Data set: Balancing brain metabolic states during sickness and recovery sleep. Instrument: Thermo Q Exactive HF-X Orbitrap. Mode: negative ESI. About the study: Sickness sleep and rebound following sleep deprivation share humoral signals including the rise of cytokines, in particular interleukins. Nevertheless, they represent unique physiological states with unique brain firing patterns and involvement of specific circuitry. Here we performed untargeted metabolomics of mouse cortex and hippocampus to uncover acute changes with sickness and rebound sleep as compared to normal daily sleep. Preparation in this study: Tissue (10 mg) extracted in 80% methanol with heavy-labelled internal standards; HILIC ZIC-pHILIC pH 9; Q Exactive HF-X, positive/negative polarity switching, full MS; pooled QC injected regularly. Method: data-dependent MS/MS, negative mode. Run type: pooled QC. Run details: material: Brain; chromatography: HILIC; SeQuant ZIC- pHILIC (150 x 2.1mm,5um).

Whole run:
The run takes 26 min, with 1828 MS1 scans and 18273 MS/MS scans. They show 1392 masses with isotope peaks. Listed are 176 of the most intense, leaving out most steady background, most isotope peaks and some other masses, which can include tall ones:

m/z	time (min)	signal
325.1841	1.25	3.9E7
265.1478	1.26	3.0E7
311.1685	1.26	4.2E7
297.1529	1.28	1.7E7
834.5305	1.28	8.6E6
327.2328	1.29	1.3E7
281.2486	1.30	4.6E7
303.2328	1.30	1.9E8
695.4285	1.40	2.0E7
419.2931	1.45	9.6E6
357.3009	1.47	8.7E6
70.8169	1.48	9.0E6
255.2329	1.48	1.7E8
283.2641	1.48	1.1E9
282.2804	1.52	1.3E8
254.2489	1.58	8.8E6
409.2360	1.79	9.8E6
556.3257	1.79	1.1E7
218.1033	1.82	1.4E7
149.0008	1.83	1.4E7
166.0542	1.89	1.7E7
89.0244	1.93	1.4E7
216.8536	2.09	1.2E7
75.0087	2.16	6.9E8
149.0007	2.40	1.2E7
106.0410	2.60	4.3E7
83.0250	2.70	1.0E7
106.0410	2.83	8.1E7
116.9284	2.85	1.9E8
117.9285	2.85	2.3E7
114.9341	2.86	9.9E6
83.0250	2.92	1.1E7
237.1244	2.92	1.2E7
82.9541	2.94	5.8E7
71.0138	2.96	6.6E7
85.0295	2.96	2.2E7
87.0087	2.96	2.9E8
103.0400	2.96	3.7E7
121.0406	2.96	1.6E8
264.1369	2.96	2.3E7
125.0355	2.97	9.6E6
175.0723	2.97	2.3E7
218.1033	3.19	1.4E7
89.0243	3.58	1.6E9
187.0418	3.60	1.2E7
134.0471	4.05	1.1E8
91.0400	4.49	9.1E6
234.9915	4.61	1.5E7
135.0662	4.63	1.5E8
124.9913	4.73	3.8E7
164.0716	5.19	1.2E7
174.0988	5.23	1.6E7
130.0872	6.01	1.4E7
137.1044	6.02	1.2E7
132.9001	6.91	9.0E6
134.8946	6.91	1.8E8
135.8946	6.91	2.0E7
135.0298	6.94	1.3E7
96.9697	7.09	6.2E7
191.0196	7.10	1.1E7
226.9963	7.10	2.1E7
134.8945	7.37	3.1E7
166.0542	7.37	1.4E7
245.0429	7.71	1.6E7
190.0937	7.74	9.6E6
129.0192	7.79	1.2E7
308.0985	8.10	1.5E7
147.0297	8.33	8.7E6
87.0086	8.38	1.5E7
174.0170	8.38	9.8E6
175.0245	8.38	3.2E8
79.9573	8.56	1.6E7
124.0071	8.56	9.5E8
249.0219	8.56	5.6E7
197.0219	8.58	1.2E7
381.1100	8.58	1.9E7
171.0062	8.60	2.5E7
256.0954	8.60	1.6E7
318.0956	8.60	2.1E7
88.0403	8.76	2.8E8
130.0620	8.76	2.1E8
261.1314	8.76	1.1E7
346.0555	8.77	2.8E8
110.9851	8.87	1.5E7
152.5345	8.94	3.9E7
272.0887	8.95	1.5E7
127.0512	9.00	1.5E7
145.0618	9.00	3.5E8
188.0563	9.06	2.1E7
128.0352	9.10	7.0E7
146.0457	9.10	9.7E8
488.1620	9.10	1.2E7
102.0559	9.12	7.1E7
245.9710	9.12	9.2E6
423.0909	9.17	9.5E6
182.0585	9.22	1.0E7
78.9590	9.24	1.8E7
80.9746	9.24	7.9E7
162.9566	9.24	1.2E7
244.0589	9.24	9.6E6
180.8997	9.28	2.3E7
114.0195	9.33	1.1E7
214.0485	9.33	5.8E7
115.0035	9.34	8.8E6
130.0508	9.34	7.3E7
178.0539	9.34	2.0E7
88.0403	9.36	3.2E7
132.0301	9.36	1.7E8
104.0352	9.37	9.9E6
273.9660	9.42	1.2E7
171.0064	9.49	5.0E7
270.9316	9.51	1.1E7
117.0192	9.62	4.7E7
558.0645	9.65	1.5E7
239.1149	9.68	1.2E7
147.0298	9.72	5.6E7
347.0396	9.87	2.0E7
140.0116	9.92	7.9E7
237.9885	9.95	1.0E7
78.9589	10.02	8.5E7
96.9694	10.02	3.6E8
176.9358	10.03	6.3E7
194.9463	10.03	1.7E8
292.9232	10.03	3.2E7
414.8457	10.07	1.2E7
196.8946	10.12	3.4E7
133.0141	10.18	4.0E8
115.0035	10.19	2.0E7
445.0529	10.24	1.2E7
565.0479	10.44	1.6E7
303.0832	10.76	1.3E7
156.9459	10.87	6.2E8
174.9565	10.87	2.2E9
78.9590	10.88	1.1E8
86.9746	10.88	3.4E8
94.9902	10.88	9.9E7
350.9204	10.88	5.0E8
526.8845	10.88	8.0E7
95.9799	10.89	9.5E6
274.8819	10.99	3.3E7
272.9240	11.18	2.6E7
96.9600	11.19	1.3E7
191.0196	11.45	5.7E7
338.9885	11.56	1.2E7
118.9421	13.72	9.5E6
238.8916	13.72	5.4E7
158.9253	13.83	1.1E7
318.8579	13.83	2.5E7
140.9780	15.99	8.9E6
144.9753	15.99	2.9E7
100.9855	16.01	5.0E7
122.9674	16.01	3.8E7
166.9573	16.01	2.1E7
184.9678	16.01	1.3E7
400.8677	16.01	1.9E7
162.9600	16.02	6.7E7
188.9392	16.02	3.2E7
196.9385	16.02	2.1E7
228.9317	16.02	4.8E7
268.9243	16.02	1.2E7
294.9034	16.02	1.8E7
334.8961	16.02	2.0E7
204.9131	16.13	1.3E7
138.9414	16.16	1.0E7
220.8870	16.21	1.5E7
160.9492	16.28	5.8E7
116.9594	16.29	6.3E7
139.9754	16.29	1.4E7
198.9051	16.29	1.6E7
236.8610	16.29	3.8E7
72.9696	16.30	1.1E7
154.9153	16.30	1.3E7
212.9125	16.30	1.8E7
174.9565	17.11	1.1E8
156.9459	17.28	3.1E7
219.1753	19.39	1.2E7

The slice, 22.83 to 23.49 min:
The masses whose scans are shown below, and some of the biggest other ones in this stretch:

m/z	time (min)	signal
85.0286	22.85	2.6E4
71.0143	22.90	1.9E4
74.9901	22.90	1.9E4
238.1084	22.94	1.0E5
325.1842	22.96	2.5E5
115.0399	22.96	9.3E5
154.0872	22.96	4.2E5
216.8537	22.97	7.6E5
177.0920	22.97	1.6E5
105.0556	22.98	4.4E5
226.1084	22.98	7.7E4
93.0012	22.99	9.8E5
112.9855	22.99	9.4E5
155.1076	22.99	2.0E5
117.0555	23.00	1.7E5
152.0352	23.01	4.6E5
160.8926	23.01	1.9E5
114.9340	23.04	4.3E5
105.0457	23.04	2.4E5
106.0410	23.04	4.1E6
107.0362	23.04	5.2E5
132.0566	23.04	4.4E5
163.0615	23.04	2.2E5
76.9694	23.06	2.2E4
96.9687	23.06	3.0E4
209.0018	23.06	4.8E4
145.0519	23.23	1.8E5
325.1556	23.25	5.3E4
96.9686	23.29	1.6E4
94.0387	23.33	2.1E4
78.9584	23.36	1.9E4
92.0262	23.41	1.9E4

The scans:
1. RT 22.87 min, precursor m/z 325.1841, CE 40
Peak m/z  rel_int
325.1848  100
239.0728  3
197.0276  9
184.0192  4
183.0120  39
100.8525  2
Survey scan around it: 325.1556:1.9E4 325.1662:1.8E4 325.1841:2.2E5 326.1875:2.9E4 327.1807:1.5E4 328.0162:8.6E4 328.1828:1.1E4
Tentatively 4-dodecan-6-ylbenzenesulfonic acid, CCCCCCC(CCCCC)c1ccc(S(=O)(=O)O)cc1 or a related isomer (C18H30O3S, [M-H]-). Confidence 0.52. Class: Benzene and substituted derivatives.
Peak formulas, by exact mass: m/z 325.1848 C18H29O3S- (precursor) | m/z 197.0276 C9H9O3S- | m/z 184.0192 C8H8O3S-• | m/z 183.0120 C8H7O3S-

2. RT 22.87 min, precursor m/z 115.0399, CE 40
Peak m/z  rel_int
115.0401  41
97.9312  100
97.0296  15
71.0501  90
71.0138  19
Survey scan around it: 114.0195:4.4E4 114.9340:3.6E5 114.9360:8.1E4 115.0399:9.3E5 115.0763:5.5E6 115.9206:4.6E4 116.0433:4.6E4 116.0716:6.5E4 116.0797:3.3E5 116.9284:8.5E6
C5H7O3-; most likely C5H8O3 as [M-H]-. No structure assigned. Confidence 0.97. The spectrum may be mixed.
Structure candidates for C5H8O3 [M-H]-, most likely first: 5-oxopentanoate, O=CCCCC(=O)O 0.15 | 4-hydroxypent-2-enoic acid, CC(O)C=CC(=O)O 0.07 | 3-hydroxypent-3-enoic acid, CC=C(O)CC(=O)O 0.07 | something else 0.71
Peak formulas, by exact mass: m/z 115.0401 C5H7O3- (precursor) | m/z 97.0296 C5H5O2- loss of H2O | m/z 71.0501 C4H7O- loss of CO2 | m/z 71.0138 C3H3O2- loss of C2H4O

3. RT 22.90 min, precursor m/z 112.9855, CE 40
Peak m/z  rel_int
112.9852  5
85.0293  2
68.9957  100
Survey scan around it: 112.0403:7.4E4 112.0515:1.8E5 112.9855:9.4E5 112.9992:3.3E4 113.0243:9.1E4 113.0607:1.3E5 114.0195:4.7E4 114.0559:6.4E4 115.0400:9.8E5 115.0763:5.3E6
Likely Trifluoroacetic acid, O=C(O)C(F)(F)F (C2HF3O2, [M-H]-). Confidence 0.82. Class: Carboxylic acids and derivatives.
Structure candidates for C2HF3O2 [M-H]-, most likely first: Trifluoroacetic acid, O=C(O)C(F)(F)F 0.82 | something else 0.18
Peak formulas, by exact mass: m/z 112.9852 C2F3O2- (precursor) | m/z 68.9957 CF3- loss of CO2

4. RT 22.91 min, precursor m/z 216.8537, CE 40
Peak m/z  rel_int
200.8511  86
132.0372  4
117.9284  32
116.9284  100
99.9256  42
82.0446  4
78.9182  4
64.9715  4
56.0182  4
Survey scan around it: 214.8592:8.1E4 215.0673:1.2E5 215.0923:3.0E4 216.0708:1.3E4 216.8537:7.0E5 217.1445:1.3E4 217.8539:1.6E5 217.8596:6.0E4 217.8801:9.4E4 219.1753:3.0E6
Likely inorganic or metal-containing ion. Confidence 0.80.

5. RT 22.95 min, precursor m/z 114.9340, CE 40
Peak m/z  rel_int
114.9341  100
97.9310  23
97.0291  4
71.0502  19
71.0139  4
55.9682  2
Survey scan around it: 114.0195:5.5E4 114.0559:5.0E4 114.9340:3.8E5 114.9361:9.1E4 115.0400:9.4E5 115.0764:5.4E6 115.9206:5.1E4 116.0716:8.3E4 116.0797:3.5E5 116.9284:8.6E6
Formula: undetermined. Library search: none. The spectrum may be mixed.

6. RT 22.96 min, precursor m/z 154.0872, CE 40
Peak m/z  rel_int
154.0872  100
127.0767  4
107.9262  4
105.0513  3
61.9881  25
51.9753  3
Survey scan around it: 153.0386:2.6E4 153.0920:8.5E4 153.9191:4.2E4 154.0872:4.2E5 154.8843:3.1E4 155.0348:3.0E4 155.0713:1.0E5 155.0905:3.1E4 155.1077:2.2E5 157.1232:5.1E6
Best ion formula, uncertain: C8H12NO2-.

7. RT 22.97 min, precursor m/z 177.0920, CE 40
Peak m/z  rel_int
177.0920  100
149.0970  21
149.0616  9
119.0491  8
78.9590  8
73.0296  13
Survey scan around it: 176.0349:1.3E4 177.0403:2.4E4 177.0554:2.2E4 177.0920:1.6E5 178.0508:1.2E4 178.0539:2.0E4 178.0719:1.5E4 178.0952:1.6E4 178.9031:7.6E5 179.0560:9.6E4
C11H13O2-; most likely C11H14O2 as [M-H]-. No structure assigned. Confidence 0.78.
Peak formulas, by exact mass: m/z 177.0920 C11H13O2- (precursor) | m/z 149.0970 C10H13O- loss of CO | m/z 149.0616 C9H9O2- loss of C2H4 | m/z 73.0296 C3H5O2-

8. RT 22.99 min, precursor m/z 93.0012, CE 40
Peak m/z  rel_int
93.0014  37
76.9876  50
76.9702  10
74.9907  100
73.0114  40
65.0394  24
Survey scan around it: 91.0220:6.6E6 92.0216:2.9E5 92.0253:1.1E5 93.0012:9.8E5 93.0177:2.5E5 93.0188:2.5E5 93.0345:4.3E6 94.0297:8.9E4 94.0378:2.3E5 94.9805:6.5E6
Best ion formula, uncertain: C2H5O2S-. This ion alone may not settle the call. The spectrum may be mixed.

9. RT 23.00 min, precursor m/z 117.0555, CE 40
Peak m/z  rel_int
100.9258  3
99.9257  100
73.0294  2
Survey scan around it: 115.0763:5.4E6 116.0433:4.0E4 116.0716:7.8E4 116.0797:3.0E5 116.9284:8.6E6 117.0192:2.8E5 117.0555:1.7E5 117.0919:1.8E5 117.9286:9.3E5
The ion is C5H9O3-. This ion alone may not settle the call. The spectrum may be mixed.

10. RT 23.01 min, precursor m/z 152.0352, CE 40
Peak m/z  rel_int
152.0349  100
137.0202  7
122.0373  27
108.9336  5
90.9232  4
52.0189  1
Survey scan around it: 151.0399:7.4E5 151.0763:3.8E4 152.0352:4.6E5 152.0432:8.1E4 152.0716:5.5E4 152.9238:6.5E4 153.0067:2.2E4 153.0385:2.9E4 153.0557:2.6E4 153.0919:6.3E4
The ion is C7H6NO3-. This scan alone may not settle the call.

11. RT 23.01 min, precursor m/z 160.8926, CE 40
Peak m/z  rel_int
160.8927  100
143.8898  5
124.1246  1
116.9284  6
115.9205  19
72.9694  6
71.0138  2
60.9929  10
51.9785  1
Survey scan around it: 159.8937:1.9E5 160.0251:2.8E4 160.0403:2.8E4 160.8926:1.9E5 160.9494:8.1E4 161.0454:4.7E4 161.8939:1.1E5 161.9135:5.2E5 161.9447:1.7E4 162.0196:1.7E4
Likely inorganic or metal-containing ion. Confidence 0.80.

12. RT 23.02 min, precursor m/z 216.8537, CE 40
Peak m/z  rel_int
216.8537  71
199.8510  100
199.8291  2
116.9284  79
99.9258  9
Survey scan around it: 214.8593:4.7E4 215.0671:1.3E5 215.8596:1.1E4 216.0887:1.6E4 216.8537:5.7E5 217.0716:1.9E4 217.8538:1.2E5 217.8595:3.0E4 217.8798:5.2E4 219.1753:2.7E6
Likely inorganic or metal-containing ion. Confidence 0.80.

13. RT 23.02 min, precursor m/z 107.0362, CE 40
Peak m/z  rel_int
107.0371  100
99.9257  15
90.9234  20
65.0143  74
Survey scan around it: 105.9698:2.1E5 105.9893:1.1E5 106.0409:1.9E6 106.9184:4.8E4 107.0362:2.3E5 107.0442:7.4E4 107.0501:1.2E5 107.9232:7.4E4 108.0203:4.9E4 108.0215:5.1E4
C4H3N4-; most likely C4H4N4 as [M-H]-. No structure assigned. Confidence 0.86. The spectrum may be mixed.
Peak formulas, by exact mass: m/z 107.0371 C4H3N4- (precursor) | m/z 65.0143 C3HN2- loss of CH2N2

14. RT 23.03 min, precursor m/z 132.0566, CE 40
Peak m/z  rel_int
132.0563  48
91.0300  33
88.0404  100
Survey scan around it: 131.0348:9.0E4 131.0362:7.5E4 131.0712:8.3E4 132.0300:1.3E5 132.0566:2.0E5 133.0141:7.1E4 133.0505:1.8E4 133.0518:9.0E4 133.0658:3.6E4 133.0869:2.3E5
Best ion formula, uncertain: C7H6N3-.

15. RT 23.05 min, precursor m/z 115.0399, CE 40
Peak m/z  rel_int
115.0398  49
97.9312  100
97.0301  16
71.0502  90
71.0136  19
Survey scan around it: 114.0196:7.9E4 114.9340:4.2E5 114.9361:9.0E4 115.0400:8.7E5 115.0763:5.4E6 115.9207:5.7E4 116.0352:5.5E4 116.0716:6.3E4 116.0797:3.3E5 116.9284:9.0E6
C5H7O3-; most likely C5H8O3 as [M-H]-. No structure assigned. Confidence 0.97. The spectrum may be mixed.
Structure candidates for C5H8O3 [M-H]-, most likely first: 5-oxopentanoate, O=CCCCC(=O)O 0.15 | 4-hydroxypent-2-enoic acid, CC(O)C=CC(=O)O 0.07 | 3-hydroxypent-3-enoic acid, CC=C(O)CC(=O)O 0.07 | something else 0.71
Peak formulas, by exact mass: m/z 115.0398 C5H7O3- (precursor) | m/z 97.0301 C5H5O2- loss of H2O | m/z 71.0502 C4H7O- loss of CO2 | m/z 71.0136 C3H3O2- loss of C2H4O

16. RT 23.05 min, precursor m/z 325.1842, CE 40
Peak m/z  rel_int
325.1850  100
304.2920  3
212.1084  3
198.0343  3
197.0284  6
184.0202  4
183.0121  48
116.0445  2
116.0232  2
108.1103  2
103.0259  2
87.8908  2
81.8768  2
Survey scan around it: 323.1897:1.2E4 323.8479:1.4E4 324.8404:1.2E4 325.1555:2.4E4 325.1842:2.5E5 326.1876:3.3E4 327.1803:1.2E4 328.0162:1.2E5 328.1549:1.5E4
C18H29O3S-; most likely C18H30O3S as [M-H]-. No structure assigned. Confidence 0.93. Class: Benzene and substituted derivatives. This scan alone may not settle the call.
Structure candidates for C18H30O3S [M-H]-, most likely first: 4-dodecan-3-ylbenzenesulfonic acid, CCCCCCCCCC(CC)c1ccc(S(=O)(=O)O)cc1 0.16 | 4-dodecan-6-ylbenzenesulfonic acid, CCCCCCC(CCCCC)c1ccc(S(=O)(=O)O)cc1 0.11 | 4-dodecan-2-ylbenzenesulfonic acid, CCCCCCCCCCC(C)c1ccc(S(=O)(=O)O)cc1 0.06 | Dodecylbenzenesulfonic acid, CCCCCCCCCCCCc1ccc(S(=O)(=O)O)cc1 0.05 | something else 0.62
Peak formulas, by exact mass: m/z 325.1850 C18H29O3S- (precursor) | m/z 197.0284 C9H9O3S- | m/z 183.0121 C8H7O3S-

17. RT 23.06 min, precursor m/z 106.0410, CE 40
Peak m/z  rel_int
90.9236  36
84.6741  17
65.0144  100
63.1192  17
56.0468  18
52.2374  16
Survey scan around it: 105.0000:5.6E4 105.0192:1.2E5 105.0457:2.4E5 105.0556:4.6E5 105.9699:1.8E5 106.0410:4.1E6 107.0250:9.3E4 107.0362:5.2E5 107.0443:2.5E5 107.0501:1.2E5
C5H4N3-; most likely C5H5N3 as [M-H]-. No structure assigned. Some main peaks are unassigned, so the spectrum may be mixed.

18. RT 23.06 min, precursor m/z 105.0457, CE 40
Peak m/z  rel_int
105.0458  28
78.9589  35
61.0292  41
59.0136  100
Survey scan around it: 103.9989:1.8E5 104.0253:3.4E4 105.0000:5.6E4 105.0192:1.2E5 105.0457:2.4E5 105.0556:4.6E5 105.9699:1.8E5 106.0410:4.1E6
Best ion formula, uncertain: C6H5N2-. This ion alone may not settle the call. Some main peaks are unassigned, so the spectrum may be mixed. The spectrum may be mixed.

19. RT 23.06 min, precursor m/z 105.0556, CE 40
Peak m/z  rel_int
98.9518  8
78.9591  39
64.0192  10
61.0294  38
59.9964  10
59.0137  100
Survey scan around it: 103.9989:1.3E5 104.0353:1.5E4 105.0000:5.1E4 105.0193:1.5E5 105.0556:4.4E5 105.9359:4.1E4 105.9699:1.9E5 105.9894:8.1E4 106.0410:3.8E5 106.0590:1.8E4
Losses from the precursor: C2H6O to 59.0137. Formula: undetermined. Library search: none.

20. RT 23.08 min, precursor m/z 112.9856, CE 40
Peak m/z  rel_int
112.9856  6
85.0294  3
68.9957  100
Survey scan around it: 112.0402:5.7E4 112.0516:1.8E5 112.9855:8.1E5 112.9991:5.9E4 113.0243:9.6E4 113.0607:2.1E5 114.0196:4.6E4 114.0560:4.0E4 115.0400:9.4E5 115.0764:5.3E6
Likely Trifluoroacetic acid, O=C(O)C(F)(F)F (C2HF3O2, [M-H]-). Confidence 0.82. Class: Carboxylic acids and derivatives.
Structure candidates for C2HF3O2 [M-H]-, most likely first: Trifluoroacetic acid, O=C(O)C(F)(F)F 0.82 | something else 0.18
Peak formulas, by exact mass: m/z 112.9856 C2F3O2- (precursor) | m/z 68.9957 CF3- loss of CO2

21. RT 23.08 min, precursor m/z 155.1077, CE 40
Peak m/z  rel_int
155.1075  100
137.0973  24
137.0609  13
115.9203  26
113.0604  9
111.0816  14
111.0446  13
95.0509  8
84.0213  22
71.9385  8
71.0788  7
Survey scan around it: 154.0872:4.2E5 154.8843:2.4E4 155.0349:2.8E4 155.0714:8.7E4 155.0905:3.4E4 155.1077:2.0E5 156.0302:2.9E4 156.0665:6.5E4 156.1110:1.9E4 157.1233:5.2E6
C9H15O2-; most likely C9H16O2 as [M-H]-. No structure assigned. Confidence 0.98. Class: Fatty Acyls. The spectrum may be mixed.
Structure candidates for C9H16O2 [M-H]-, most likely first: 4-Hydroxynonenal, CCCCCC(O)C=CC=O 0.35 | something else 0.65
Peak formulas, by exact mass: m/z 155.1075 C9H15O2- (precursor) | m/z 137.0973 C9H13O- loss of H2O | m/z 113.0604 C6H9O2- loss of C3H6 | m/z 111.0816 C7H11O- loss of C2H4O | m/z 111.0446 C6H7O2- loss of C3H8 | m/z 95.0509 C6H7O- loss of C3H8O

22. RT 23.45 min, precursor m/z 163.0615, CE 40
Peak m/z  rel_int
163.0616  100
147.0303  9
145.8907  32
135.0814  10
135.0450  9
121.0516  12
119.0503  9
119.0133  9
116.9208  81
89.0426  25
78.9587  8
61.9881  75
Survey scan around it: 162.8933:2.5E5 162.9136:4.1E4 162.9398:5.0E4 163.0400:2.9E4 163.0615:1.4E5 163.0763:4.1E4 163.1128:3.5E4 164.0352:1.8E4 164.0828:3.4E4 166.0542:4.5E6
Formula: undetermined. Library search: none. The spectrum may be mixed.

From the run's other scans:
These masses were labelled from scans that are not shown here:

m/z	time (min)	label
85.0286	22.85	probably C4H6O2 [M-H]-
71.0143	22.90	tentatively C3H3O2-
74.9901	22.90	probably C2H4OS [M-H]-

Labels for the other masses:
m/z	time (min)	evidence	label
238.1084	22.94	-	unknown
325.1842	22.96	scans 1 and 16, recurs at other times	tentatively 4-dodecan-6-ylbenzenesulfonic acid or an isomer, C18H30O3S [M-H]-, usually a lab contaminant (perhaps background, or a peak's tail)
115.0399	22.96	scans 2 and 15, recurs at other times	probably C5H8O3 [M-H]- (the spectrum may be mixed) (perhaps background, or a peak's tail)
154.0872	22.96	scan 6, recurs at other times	tentatively C8H12NO2- (perhaps background, or a peak's tail)
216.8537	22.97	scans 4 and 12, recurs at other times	probably an inorganic or metal-containing ion (perhaps background, or a peak's tail)
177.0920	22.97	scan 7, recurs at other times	probably C11H14O2 [M-H]- (perhaps background, or a peak's tail)
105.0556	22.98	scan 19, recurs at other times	unknown (perhaps background, or a peak's tail)
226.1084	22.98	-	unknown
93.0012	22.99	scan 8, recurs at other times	tentatively C2H5O2S- (the spectrum may be mixed) (perhaps background, or a peak's tail)
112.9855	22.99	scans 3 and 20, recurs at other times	likely Trifluoroacetic acid, C2HF3O2 [M-H]-, usually a lab contaminant (perhaps background, or a peak's tail)
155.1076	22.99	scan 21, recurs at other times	probably C9H16O2 [M-H]- (the spectrum may be mixed) (perhaps background, or a peak's tail)
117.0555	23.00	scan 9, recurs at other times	probably C5H9O3- (the spectrum may be mixed) (perhaps background, or a peak's tail)
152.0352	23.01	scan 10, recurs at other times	probably C7H6NO3- (perhaps background, or a peak's tail)
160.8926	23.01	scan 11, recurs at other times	probably an inorganic or metal-containing ion (perhaps background, or a peak's tail)
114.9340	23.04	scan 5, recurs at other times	unknown (perhaps background, or a peak's tail)
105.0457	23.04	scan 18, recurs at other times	tentatively C6H5N2- (the spectrum may be mixed) (perhaps background, or a peak's tail)
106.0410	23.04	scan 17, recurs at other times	probably C5H5N3 [M-H]- (the spectrum may be mixed) (perhaps background, or a peak's tail)
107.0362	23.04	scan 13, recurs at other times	probably C4H4N4 [M-H]- (the spectrum may be mixed) (perhaps background, or a peak's tail)
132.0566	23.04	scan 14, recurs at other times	tentatively C7H6N3- (perhaps background, or a peak's tail)
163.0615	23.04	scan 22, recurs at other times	unknown (perhaps background, or a peak's tail)
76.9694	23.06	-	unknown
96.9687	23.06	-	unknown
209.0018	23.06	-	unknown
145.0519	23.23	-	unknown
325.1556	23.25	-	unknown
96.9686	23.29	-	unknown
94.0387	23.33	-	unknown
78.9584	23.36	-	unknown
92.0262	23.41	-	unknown